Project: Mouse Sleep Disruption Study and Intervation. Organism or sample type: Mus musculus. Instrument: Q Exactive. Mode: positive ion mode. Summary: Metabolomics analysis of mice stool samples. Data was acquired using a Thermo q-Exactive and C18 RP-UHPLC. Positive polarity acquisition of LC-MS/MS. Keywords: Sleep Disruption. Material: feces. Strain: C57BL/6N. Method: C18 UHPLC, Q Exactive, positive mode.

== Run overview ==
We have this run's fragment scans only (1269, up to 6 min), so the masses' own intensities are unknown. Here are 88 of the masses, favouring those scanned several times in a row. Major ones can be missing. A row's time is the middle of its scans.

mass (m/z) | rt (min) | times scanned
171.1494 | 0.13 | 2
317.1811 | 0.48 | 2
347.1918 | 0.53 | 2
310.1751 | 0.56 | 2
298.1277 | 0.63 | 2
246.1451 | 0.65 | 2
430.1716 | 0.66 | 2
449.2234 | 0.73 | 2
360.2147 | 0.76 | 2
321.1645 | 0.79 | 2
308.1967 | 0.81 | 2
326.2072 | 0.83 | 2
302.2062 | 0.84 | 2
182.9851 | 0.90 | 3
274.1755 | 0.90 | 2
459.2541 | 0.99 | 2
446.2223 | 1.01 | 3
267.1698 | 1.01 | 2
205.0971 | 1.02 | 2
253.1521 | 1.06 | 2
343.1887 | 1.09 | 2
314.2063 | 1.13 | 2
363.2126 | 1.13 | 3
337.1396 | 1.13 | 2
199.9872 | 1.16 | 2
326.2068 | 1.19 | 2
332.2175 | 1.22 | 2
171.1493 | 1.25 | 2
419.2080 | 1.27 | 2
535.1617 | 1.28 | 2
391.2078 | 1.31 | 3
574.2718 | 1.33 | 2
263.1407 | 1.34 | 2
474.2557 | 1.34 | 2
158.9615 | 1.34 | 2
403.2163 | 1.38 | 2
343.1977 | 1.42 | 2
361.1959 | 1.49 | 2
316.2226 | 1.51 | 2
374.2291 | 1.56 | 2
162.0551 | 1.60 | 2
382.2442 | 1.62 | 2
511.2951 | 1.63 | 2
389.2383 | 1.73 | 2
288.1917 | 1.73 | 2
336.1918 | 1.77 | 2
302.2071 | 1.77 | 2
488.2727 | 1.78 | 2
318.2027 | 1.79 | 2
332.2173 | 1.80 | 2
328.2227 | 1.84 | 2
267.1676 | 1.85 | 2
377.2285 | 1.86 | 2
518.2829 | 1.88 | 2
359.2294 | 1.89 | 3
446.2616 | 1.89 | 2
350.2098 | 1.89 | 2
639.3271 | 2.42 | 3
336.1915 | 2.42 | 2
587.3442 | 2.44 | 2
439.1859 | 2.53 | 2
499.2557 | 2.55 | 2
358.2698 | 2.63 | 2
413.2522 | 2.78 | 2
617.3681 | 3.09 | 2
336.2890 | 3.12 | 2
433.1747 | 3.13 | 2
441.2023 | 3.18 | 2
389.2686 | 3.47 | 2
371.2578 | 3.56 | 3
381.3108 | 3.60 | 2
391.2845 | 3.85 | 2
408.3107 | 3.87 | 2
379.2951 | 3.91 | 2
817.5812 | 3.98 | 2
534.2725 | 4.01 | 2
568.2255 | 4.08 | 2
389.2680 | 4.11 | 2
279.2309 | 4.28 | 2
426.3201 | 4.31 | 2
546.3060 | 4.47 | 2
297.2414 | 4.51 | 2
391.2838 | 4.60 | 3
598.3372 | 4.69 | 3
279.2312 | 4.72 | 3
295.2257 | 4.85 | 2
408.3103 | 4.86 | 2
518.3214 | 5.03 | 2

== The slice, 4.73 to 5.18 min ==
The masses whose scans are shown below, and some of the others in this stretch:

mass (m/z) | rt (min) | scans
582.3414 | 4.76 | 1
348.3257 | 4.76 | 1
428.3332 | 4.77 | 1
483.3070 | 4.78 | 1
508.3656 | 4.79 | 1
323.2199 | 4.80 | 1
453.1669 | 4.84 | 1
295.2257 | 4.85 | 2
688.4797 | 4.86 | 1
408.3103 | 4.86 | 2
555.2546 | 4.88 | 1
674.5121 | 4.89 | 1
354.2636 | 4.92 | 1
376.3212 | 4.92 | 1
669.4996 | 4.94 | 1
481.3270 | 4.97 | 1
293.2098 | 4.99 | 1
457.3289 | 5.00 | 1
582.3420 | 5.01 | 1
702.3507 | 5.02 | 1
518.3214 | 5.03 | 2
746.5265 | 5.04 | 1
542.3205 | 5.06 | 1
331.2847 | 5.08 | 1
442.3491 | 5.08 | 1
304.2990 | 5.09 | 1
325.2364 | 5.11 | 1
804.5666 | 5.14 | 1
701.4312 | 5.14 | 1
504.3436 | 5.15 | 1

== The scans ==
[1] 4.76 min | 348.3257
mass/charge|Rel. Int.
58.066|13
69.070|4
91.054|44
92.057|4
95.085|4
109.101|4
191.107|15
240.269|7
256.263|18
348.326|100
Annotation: Likely formula C23H42NO ([M]+, ion C23H42NO+). Confidence 0.90. Class: Benzene and substituted derivatives.
Possible structures for C23H42NO [M]+ (probability):
  CCCCCCCCCCCCC(O)C[N+](C)(C)Cc1ccccc1 (in silico) 0.08
  CC(O)CCCCCCCCCCCC[N+](C)(C)Cc1ccccc1 (in silico) 0.03
  other 0.89

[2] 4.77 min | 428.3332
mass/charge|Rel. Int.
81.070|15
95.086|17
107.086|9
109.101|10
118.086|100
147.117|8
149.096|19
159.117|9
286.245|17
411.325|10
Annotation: Small ions: 159.117 C12H15+, 118.086 C5H12NO2+, 109.101 C8H13+, 95.086 C7H11+, 81.070 C6H9+. No formula scored well. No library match.

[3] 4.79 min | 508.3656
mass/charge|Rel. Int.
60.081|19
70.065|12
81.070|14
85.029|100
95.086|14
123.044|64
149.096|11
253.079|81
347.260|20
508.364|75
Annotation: [M+H]+ of CAR 22:4;O2, C29H49NO6 (rule-based lipid annotation). The places of the oxygens and of any double bond are not determined.

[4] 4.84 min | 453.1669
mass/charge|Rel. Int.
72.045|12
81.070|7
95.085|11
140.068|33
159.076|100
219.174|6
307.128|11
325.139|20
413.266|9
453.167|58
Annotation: Small ions: 95.085 C7H11+, 81.070 C6H9+, 72.045 C3H6NO+. No formula scored well. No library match.

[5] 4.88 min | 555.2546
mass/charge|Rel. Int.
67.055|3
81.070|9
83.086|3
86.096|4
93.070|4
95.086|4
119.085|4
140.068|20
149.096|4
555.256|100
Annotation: Small ions: 119.085 C9H11+, 95.086 C7H11+, 93.070 C7H9+, 86.096 C5H12N+, 81.070 C6H9+. No formula scored well. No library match.

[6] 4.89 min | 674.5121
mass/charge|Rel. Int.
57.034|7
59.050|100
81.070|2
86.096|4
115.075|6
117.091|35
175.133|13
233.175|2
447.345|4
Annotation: Small ions: 59.050 C3H7O+, 57.034 C3H5O+. Ranked ion formulas (unconfirmed): C37H73NO7P+ 0.73. If right, neutral C37H72NO7P, [M+H]+. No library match.

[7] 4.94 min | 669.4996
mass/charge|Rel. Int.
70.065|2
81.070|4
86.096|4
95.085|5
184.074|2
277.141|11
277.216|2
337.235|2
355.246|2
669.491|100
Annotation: Small ions: 95.085 C7H11+, 86.096 C5H12N+, 81.070 C6H9+, 70.065 C4H8N+. No formula scored well. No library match.

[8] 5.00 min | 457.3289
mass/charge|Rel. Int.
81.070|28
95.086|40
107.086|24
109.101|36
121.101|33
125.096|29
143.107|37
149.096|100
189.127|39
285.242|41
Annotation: Small ions: 121.101 C9H13+, 109.101 C8H13+, 107.086 C8H11+, 95.086 C7H11+, 81.070 C6H9+. Ranked ion formulas (unconfirmed): C24H45N2O6+ 0.17. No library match.

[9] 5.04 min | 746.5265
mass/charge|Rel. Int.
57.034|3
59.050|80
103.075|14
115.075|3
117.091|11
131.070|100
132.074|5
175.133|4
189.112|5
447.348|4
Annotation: Best ion formula, uncertain: C36H76NO14+. Confidence 0.78.

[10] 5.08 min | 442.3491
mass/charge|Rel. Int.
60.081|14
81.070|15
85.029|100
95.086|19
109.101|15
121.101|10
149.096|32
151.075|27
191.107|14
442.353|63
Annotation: A weak lead: CAR 18:1;O, C25H47NO5, [M+H]+. Confidence 0.56.

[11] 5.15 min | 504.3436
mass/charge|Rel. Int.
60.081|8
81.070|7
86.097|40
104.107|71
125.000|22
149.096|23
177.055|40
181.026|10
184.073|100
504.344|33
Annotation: Likely formula C26H50NO6P ([M+H]+, ion C26H51NO6P+). Confidence 0.80. Class: Glycerophospholipids.

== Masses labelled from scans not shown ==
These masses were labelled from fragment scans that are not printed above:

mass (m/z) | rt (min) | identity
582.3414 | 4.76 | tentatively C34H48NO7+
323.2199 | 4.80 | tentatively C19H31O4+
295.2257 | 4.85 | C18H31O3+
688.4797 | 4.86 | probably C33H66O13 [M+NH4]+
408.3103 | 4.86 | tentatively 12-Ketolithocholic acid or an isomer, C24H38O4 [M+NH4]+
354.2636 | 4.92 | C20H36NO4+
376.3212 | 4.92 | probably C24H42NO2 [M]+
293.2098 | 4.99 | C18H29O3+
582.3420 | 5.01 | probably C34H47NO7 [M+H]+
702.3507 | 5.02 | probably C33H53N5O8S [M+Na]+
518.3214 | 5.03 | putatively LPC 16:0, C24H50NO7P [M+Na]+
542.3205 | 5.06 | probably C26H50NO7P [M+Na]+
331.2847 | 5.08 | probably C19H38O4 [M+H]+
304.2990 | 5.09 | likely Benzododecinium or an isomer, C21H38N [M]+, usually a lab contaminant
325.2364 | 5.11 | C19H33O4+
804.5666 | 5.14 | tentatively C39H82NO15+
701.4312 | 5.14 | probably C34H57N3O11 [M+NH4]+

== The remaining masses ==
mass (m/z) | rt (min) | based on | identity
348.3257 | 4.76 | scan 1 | probably C23H42NO [M]+
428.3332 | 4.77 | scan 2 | unknown
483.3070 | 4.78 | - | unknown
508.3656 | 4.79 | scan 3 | CAR 22:4;O2, C29H49NO6 [M+H]+
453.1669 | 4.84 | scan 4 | unknown
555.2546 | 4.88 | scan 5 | unknown
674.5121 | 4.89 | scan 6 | unknown
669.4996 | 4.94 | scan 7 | unknown
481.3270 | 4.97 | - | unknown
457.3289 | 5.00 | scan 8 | unknown
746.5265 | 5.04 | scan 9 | tentatively C36H76NO14+
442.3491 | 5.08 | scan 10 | tentatively CAR 18:1;O, C25H47NO5 [M+H]+
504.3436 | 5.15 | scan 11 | probably C26H50NO6P [M+H]+